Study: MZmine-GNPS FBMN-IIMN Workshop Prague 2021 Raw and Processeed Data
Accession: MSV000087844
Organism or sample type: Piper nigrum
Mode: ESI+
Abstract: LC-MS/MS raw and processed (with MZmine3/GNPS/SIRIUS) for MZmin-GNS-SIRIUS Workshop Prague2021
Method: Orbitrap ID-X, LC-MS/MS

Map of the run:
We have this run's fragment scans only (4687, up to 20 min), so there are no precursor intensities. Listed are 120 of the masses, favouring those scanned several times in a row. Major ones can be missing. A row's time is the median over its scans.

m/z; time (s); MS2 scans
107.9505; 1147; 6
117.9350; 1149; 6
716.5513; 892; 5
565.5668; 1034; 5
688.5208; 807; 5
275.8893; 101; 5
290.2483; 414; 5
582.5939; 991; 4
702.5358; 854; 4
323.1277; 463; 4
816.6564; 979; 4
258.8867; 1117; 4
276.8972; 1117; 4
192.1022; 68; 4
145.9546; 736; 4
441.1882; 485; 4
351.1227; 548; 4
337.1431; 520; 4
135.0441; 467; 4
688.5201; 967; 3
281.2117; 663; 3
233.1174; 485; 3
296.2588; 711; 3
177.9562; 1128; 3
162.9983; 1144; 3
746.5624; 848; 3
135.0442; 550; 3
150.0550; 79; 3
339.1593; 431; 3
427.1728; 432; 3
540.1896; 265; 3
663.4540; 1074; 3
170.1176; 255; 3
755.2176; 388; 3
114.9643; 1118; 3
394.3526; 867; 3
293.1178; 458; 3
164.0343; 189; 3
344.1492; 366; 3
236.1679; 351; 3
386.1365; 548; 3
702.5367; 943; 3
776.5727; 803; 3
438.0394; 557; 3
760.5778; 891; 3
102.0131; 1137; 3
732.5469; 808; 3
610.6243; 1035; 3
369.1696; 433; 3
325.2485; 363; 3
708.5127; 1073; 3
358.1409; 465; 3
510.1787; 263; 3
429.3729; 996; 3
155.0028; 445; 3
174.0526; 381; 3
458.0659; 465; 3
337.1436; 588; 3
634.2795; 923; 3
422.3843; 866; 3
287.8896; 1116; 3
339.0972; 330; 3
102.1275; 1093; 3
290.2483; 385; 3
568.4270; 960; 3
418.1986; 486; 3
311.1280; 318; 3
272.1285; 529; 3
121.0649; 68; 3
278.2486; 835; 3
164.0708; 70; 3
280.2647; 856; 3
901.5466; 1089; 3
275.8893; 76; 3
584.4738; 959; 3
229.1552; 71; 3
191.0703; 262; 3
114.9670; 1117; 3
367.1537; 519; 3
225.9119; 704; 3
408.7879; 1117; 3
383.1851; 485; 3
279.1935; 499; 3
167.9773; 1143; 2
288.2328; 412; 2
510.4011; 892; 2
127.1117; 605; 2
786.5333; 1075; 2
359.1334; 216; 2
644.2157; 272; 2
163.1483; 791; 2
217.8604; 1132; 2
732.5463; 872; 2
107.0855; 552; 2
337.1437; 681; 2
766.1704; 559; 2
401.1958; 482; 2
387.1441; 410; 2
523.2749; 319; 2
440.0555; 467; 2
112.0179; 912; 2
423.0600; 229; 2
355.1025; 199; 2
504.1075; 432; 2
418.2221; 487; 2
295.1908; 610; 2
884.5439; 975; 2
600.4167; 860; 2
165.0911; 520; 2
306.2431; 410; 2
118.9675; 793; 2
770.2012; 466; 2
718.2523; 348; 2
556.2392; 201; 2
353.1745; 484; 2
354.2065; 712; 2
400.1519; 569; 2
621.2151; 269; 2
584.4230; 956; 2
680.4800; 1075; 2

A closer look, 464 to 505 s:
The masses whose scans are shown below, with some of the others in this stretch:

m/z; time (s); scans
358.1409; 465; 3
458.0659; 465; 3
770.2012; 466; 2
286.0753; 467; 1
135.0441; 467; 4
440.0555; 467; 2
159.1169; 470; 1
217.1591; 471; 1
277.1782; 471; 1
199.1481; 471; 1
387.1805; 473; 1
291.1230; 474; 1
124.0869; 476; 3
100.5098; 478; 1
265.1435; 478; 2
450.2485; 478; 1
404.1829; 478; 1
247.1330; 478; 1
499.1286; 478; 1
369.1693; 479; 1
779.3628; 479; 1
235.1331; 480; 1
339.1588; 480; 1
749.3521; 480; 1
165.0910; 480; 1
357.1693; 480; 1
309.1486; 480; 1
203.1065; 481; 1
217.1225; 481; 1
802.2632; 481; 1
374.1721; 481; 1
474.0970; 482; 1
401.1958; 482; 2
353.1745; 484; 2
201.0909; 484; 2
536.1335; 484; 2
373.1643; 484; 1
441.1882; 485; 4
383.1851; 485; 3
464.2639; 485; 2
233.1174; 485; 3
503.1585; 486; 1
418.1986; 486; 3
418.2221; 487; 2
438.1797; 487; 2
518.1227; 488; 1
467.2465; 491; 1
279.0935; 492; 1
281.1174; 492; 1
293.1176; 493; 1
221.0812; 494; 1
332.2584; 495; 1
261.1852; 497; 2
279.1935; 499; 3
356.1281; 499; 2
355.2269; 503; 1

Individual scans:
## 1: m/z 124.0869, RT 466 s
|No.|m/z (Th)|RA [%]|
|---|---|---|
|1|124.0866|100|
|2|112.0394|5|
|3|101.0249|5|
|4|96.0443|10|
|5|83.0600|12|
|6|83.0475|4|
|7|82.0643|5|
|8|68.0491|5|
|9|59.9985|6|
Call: The ion is C6H10N3+.
Peak formulas, by exact mass: 124.0866: C6H10N3+ precursor; 83.0600: C4H7N2+; 82.0643: C5H8N+; 68.0491: C4H6N+

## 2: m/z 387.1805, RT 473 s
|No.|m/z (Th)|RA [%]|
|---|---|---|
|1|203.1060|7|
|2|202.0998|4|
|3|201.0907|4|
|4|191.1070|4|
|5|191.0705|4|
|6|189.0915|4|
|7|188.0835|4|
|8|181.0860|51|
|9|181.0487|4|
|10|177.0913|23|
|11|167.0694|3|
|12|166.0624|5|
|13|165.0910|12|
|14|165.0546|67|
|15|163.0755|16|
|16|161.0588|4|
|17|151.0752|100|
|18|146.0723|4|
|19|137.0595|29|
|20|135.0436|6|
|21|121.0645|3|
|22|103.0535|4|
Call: The ion is C22H27O6+.
Peak formulas, by exact mass: 203.1060: C13H15O2+; 201.0907: C13H13O2+; 191.1070: C12H15O2+; 191.0705: C11H11O3+; 181.0860: C10H13O3+; 181.0487: C9H9O4+; 177.0913: C11H13O2+; 165.0910: C10H13O2+; 165.0546: C9H9O3+; 163.0755: C10H11O2+; 151.0752: C9H11O2+; 137.0595: C8H9O2+; 135.0436: C8H7O2+

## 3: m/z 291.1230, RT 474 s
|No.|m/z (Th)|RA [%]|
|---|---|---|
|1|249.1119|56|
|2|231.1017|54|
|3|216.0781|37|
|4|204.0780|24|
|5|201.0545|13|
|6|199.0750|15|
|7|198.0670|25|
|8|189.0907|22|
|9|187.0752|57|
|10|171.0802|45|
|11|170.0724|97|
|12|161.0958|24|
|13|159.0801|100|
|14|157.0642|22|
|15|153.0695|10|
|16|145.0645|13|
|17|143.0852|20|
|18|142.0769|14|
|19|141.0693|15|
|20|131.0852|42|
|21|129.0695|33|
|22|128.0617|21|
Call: The ion is C16H19O5+.
Chance of each structure for C16H18O5 [M+H]+: C=C(COC(C)=O)C1Cc2cc(C(C)=O)c(OC)cc2O1 0.07; COc1c(OC)c(OC(C)=O)c2cc(C)c(C)cc2c1O 0.04; C=C(COC(C)=O)C1Cc2cc(OC)c(C(C)=O)cc2O1 0.03; none of these 0.86
Peak formulas, by exact mass: 249.1119: C14H17O4+; 231.1017: C14H15O3+; 216.0781: C13H12O3+•; 204.0780: C12H12O3+•; 201.0545: C12H9O3+; 199.0750: C13H11O2+; 198.0670: C13H10O2+•; 189.0907: C12H13O2+; 187.0752: C12H11O2+; 171.0802: C12H11O+; 170.0724: C12H10O+•; 161.0958: C11H13O+; 159.0801: C11H11O+; 157.0642: C11H9O+; 153.0695: C12H9+; 145.0645: C10H9O+; 143.0852: C11H11+; 142.0769: C11H10+•; 141.0693: C11H9+; 131.0852: C10H11+; 129.0695: C10H9+; 128.0617: C10H8+•

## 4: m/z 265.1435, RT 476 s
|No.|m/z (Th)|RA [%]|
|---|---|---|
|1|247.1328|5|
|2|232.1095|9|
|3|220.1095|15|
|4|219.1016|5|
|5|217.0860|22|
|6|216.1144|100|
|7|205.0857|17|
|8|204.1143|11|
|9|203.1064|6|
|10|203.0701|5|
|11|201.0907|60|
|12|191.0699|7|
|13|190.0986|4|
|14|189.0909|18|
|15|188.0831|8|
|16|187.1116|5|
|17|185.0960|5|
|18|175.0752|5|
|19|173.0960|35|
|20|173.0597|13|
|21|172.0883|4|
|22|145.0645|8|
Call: The ion is C15H21O4+.
Peak formulas, by exact mass: 247.1328: C15H19O3+; 220.1095: C13H16O3+•; 219.1016: C13H15O3+; 217.0860: C13H13O3+; 216.1144: C14H16O2+•; 205.0857: C12H13O3+; 204.1143: C13H16O2+•; 203.1064: C13H15O2+; 203.0701: C12H11O3+; 201.0907: C13H13O2+; 191.0699: C11H11O3+; 189.0909: C12H13O2+; 187.1116: C13H15O+; 185.0960: C13H13O+; 175.0752: C11H11O2+; 173.0960: C12H13O+; 145.0645: C10H9O+

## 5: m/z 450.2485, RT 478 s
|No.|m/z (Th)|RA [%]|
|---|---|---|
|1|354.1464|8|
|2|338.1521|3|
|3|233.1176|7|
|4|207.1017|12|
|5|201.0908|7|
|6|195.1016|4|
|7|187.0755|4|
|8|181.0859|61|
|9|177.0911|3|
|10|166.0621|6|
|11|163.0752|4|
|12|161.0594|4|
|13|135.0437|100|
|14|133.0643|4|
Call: [M+NH4]+ of C24H32O7; best candidate, uncertain: COCC(Cc1ccc2c(c1)OCO2)C(COC)Cc1cc(OC)c(OC)c(OC)c1. Likely class: Dibenzylbutane lignans.
Chance of each structure for C24H32O7 [M+NH4]+: COCC(Cc1ccc2c(c1)OCO2)C(COC)Cc1cc(OC)c(OC)c(OC)c1 0.69; none of these 0.31
Peak formulas, by exact mass: 207.1017: C12H15O3+; 201.0908: C13H13O2+; 187.0755: C12H11O2+; 181.0859: C10H13O3+; 163.0752: C10H11O2+; 135.0437: C8H7O2+; 133.0643: C9H9O+

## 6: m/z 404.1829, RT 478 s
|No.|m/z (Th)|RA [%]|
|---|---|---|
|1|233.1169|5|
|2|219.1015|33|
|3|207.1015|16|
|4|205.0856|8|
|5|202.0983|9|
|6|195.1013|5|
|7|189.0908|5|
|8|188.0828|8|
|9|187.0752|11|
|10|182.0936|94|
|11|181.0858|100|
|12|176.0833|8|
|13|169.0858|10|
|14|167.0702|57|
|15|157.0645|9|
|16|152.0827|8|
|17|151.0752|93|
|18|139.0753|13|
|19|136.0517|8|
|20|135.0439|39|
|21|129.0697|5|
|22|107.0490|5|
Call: Ranked ion formulas (unconfirmed): C18H31NO7P+, score 0.64. If C18H31NO7P+: peaks explained: 233.1169 C14H17O3+, 219.1015 C13H15O3+, 207.1015 C12H15O3+, 205.0856 C12H13O3+, 195.1013 C11H15O3+, 189.0908 C12H13O2+, 187.0752 C12H11O2+, 182.0936 C6H17NO3P+, 181.0858 C10H13O3+, 169.0858 C9H13O3+, 167.0702 C9H11O3+, 157.0645 C11H9O+, 151.0752 C9H11O2+, 139.0753 C8H11O2+, 135.0439 C8H7O2+, 129.0697 C10H9+, 107.0490 C7H7O+. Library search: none.

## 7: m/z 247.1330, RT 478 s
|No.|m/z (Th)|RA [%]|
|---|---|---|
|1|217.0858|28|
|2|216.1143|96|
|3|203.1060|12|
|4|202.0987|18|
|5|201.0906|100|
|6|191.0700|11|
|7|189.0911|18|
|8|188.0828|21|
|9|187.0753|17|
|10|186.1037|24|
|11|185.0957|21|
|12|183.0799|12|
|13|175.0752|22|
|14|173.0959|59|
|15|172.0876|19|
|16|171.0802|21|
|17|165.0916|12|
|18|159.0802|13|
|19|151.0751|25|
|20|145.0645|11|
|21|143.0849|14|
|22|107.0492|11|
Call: Formula only (level 4): ion C15H19O3+; adduct uncertain.
Peak formulas, by exact mass: 217.0858: C13H13O3+; 216.1143: C14H16O2+•; 203.1060: C13H15O2+; 202.0987: C13H14O2+•; 201.0906: C13H13O2+; 191.0700: C11H11O3+; 189.0911: C12H13O2+; 188.0828: C12H12O2+•; 187.0753: C12H11O2+; 186.1037: C13H14O+•; 185.0957: C13H13O+; 183.0799: C13H11O+; 175.0752: C11H11O2+; 173.0959: C12H13O+; 172.0876: C12H12O+•; 171.0802: C12H11O+; 159.0802: C11H11O+; 151.0751: C9H11O2+; 145.0645: C10H9O+; 143.0849: C11H11+; 107.0492: C7H7O+

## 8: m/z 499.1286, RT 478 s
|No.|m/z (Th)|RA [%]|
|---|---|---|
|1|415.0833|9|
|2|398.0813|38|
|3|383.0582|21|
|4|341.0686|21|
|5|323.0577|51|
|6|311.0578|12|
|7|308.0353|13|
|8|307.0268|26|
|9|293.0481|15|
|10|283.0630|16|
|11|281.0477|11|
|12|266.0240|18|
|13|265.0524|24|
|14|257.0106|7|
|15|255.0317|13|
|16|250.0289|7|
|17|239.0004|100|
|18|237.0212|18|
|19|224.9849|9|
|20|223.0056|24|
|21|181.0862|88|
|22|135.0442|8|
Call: Likely metal adduct ion.

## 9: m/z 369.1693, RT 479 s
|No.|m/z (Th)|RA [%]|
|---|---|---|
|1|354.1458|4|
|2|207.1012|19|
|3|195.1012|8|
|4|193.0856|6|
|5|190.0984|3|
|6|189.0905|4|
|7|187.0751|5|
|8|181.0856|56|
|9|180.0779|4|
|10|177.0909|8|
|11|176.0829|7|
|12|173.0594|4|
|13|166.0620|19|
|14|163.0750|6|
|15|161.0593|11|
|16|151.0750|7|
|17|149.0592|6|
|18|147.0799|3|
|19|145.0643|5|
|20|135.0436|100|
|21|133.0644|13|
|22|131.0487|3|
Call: Ion formula probably C22H25O5+.
Peak formulas, by exact mass: 207.1012: C12H15O3+; 195.1012: C11H15O3+; 193.0856: C11H13O3+; 187.0751: C12H11O2+; 181.0856: C10H13O3+; 177.0909: C11H13O2+; 166.0620: C9H10O3+•; 163.0750: C10H11O2+; 161.0593: C10H9O2+; 151.0750: C9H11O2+; 149.0592: C9H9O2+; 145.0643: C10H9O+; 135.0436: C8H7O2+; 133.0644: C9H9O+

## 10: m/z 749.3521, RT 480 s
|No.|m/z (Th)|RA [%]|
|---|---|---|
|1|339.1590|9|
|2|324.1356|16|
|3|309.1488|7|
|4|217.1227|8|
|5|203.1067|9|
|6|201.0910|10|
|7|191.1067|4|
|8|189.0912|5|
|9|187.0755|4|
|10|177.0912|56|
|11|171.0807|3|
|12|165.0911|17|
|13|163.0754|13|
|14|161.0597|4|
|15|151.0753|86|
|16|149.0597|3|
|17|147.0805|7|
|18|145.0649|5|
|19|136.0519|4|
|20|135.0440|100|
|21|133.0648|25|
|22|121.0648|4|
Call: Ion formula probably C42H53O12+.
Peak formulas, by exact mass: 339.1590: C21H23O4+; 324.1356: C20H20O4+•; 309.1488: C20H21O3+; 203.1067: C13H15O2+; 201.0910: C13H13O2+; 191.1067: C12H15O2+; 189.0912: C12H13O2+; 177.0912: C11H13O2+; 165.0911: C10H13O2+; 163.0754: C10H11O2+; 151.0753: C9H11O2+; 147.0805: C10H11O+; 145.0649: C10H9O+; 135.0440: C8H7O2+; 133.0648: C9H9O+; 121.0648: C8H9O+

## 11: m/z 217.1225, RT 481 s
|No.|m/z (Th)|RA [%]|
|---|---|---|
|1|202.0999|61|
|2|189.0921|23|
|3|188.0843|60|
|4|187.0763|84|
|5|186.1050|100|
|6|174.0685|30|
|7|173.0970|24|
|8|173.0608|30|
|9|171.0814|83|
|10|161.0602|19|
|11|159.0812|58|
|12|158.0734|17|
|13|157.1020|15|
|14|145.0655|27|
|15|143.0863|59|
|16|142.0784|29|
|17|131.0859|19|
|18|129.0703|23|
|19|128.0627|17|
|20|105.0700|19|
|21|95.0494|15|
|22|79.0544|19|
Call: The ion is C14H17O2+. A better scan would help confirm this.

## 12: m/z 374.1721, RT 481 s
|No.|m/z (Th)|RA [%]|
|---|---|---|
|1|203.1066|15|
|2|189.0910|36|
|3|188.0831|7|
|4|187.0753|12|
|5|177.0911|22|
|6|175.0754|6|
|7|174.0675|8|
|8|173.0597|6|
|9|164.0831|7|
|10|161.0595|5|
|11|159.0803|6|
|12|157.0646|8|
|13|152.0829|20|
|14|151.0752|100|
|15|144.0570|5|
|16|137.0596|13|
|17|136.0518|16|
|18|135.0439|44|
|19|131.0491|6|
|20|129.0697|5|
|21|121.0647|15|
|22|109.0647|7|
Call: By mass alone: 151.0752 C9H11O2+, 137.0596 C8H9O2+, 129.0697 C10H9+, 121.0647 C8H9O+, 109.0647 C7H9O+. Ranked ion formulas (unconfirmed): C19H24N3O5+, score 0.19. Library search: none.

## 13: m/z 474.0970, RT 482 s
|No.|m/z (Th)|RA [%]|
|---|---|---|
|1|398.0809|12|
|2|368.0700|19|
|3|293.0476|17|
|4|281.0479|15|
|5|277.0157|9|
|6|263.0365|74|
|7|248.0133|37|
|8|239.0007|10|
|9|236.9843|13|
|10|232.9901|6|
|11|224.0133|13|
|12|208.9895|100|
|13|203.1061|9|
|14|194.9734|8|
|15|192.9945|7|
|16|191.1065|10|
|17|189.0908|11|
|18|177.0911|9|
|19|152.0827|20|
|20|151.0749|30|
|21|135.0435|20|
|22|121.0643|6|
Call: Likely metal adduct ion.

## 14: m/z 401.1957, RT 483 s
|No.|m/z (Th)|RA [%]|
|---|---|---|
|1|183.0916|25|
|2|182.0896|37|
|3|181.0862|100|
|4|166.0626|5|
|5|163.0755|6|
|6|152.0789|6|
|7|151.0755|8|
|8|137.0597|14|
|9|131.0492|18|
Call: Ion formula probably C23H29O6+.
Peak formulas, by exact mass: 181.0862: C10H13O3+; 163.0755: C10H11O2+; 151.0755: C9H11O2+; 137.0597: C8H9O2+; 131.0492: C9H7O+

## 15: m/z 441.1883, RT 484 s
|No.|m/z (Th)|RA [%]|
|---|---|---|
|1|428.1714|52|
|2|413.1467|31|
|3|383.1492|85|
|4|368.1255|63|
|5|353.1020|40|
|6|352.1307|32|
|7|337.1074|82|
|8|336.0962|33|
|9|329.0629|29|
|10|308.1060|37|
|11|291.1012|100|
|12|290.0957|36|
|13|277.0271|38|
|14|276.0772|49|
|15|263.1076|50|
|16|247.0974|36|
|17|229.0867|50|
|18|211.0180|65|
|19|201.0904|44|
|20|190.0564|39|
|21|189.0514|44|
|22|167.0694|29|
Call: The ion is C23H30NaO7+. A better scan would help confirm this.

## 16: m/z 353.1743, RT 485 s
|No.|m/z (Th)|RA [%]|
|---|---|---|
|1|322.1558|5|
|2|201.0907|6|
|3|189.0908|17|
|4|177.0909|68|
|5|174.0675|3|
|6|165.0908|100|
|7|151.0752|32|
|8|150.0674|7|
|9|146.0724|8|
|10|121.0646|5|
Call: Ion formula probably C22H25O4+.
Peak formulas, by exact mass: 201.0907: C13H13O2+; 189.0908: C12H13O2+; 177.0909: C11H13O2+; 165.0908: C10H13O2+; 151.0752: C9H11O2+; 121.0646: C8H9O+

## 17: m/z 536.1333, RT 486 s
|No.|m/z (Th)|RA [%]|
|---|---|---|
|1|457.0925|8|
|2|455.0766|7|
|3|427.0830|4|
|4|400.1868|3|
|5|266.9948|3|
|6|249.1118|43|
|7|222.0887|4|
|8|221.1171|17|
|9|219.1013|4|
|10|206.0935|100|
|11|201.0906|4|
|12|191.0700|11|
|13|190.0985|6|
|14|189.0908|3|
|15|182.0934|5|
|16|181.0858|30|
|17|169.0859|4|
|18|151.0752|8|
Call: By mass alone: 151.0752 C9H11O2+. Ranked ion formulas (unconfirmed): C23H26N3O10S+, score 0.30; C31H22NO8+, score 0.26. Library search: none.

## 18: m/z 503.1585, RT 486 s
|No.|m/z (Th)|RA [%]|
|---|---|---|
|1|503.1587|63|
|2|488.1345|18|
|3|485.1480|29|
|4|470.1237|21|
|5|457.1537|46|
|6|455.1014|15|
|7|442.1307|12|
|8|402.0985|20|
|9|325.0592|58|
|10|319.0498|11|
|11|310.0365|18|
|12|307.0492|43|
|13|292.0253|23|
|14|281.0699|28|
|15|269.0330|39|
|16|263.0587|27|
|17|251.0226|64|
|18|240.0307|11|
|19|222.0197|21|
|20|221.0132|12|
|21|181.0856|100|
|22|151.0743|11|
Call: Reads as calcium adduct ion (CaC16H35N2O11S+).

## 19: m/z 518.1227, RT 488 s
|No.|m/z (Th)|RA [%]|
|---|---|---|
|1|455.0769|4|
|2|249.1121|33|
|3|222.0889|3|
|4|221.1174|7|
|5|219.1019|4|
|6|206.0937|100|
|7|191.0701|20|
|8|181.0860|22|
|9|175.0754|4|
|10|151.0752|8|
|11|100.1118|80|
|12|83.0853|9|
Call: By mass alone: 151.0752 C9H11O2+, 100.1118 C6H14N+, 83.0853 C6H11+. No confident formula. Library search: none.

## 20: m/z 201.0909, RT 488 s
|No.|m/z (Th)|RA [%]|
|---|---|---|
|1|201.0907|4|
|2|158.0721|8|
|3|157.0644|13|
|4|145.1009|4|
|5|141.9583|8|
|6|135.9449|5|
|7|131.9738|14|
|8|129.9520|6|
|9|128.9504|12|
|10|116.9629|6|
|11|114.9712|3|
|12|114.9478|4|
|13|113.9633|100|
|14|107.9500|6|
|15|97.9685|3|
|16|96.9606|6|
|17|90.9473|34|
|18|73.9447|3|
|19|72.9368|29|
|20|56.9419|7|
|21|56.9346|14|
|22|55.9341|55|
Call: The ion is C13H13O2+. A better scan would help confirm this. Much of the strong signal is not assigned to this ion.

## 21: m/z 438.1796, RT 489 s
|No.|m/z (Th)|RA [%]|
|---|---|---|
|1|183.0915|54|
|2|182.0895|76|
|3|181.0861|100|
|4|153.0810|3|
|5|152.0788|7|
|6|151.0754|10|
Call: By mass alone: 151.0754 C9H11O2+. Ranked ion formulas (unconfirmed): C20H29N3O6P+, score 0.15; C25H25N3NaO3+, score 0.09. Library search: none.

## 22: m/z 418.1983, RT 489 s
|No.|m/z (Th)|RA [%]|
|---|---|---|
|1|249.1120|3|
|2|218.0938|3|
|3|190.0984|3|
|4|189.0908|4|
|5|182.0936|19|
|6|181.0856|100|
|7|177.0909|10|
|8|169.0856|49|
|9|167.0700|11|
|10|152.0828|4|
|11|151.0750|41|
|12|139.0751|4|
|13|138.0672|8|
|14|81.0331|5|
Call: Ranked ion formulas (unconfirmed): C19H33NO7P+, score 0.33; C21H28N3O6+, score 0.13. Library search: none.

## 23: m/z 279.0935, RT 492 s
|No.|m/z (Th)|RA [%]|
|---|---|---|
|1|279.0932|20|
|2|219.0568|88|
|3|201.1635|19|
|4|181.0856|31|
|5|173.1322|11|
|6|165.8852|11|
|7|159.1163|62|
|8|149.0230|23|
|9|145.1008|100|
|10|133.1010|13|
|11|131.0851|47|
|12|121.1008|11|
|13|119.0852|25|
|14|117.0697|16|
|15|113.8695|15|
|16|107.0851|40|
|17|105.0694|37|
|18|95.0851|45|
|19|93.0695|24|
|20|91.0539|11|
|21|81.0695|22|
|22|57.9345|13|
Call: Ion formula probably C18H16OP+. The call may need more than this one scan.

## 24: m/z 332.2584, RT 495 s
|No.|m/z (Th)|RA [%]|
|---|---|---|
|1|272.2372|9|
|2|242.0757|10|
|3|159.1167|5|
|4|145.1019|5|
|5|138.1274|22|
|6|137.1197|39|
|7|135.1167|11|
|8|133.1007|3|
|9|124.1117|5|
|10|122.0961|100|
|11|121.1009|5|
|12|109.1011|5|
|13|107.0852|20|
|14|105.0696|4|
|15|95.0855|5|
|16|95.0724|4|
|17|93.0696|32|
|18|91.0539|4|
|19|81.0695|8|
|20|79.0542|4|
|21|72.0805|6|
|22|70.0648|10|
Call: C21H34NO2+; most likely C21H33NO2 as [M+H]+. No structure assigned.
Peak formulas, by exact mass: 272.2372: C19H30N+; 159.1167: C12H15+; 138.1274: C9H16N+; 135.1167: C10H15+; 124.1117: C8H14N+; 122.0961: C8H12N+; 121.1009: C9H13+; 109.1011: C8H13+; 107.0852: C8H11+; 105.0696: C8H9+; 95.0855: C7H11+; 93.0696: C7H9+; 81.0695: C6H9+; 72.0805: C4H10N+; 70.0648: C4H8N+

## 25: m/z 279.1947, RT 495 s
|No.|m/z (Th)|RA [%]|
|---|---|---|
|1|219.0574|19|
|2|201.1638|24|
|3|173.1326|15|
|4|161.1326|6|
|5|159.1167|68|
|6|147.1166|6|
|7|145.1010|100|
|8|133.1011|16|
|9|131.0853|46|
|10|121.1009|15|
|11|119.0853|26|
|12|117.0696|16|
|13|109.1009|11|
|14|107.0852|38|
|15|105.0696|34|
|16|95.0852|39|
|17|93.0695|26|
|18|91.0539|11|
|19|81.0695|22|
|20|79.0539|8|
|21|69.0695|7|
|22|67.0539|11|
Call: Ion formula probably C17H27O3+.
Peak formulas, by exact mass: 201.1638: C15H21+; 173.1326: C13H17+; 161.1326: C12H17+; 159.1167: C12H15+; 147.1166: C11H15+; 145.1010: C11H13+; 133.1011: C10H13+; 131.0853: C10H11+; 121.1009: C9H13+; 119.0853: C9H11+; 117.0696: C9H9+; 109.1009: C8H13+; 107.0852: C8H11+; 105.0696: C8H9+; 95.0852: C7H11+; 93.0695: C7H9+; 91.0539: C7H7+; 81.0695: C6H9+; 79.0539: C6H7+; 69.0695: C5H9+; 67.0539: C5H7+

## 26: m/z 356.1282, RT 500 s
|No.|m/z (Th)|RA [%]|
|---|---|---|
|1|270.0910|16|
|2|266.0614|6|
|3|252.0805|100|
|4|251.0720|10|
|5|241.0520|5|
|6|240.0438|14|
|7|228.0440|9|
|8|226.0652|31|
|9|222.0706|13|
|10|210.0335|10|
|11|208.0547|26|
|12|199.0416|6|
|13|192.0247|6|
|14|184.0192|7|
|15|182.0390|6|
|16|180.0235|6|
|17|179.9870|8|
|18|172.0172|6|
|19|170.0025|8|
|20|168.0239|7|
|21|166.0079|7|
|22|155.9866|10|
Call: Ranked ion formulas (unconfirmed): C15H22N3O5S+, score 0.13. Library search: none.

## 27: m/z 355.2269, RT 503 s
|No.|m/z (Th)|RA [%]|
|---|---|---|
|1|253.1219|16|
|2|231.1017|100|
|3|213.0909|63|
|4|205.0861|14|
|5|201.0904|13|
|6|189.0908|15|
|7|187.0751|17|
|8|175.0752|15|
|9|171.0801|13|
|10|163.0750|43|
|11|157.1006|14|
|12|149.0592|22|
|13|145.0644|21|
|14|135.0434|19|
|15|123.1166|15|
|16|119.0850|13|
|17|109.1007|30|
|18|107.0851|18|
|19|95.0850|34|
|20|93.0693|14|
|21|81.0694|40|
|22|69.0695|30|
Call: The ion is C23H31O3+.
Peak formulas, by exact mass: 253.1219: C17H17O2+; 231.1017: C14H15O3+; 213.0909: C14H13O2+; 205.0861: C12H13O3+; 201.0904: C13H13O2+; 189.0908: C12H13O2+; 187.0751: C12H11O2+; 175.0752: C11H11O2+; 171.0801: C12H11O+; 163.0750: C10H11O2+; 157.1006: C12H13+; 149.0592: C9H9O2+; 145.0644: C10H9O+; 135.0434: C8H7O2+; 123.1166: C9H15+; 119.0850: C9H11+; 109.1007: C8H13+; 107.0851: C8H11+; 95.0850: C7H11+; 93.0693: C7H9+; 81.0694: C6H9+; 69.0695: C5H9+

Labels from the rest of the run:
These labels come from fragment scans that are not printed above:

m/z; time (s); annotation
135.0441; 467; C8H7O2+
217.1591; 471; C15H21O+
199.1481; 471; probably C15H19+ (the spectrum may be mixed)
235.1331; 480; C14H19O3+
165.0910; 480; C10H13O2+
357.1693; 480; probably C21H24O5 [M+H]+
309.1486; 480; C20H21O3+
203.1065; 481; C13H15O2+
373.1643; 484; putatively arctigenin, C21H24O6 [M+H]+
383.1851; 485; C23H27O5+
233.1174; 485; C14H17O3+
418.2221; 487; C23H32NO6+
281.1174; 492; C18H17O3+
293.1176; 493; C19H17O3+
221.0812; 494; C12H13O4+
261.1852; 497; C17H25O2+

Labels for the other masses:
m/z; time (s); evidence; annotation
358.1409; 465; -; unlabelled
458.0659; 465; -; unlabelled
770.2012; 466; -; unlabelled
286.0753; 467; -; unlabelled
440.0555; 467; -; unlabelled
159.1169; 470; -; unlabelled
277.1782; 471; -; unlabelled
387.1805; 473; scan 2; C22H27O6+
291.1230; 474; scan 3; C16H19O5+
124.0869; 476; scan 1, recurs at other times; C6H10N3+ (perhaps background, or a peak's tail)
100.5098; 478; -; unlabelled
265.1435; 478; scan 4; C15H21O4+
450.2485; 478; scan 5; tentatively COCC(Cc1ccc2c(c1)OCO2)C(COC)Cc1cc(OC)c(OC)c(OC)c1, C24H32O7 [M+NH4]+
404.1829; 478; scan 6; unlabelled
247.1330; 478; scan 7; C15H19O3+
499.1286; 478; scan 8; probably a metal adduct ion
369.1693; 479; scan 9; tentatively C22H25O5+
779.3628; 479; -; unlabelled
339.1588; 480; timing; probably [M+H-H2O]+ of the molecule that gives 357.1693 (C21H24O5)
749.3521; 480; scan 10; tentatively C42H53O12+
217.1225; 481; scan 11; probably C14H17O2+
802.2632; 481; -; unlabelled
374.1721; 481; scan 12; unlabelled
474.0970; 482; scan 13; probably a metal adduct ion
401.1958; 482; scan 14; tentatively C23H29O6+
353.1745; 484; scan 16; tentatively C22H25O4+
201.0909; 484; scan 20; probably C13H13O2+ (the spectrum may be mixed)
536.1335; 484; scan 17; unlabelled
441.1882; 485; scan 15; probably C23H30NaO7+
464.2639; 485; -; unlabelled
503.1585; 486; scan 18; probably a calcium adduct ion
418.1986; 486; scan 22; unlabelled
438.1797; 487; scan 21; unlabelled
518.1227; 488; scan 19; unlabelled
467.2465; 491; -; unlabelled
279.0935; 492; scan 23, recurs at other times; tentatively C18H16OP+ (perhaps background, or a peak's tail)
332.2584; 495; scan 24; probably C21H33NO2 [M+H]+
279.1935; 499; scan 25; tentatively C17H27O3+
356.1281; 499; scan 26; unlabelled
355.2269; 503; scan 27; C23H31O3+

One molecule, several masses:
- At 480 s, 2 masses probably come from one molecule, C21H24O5: 357.1693 [M+H]+ and 339.1588 [M+H-H2O]+.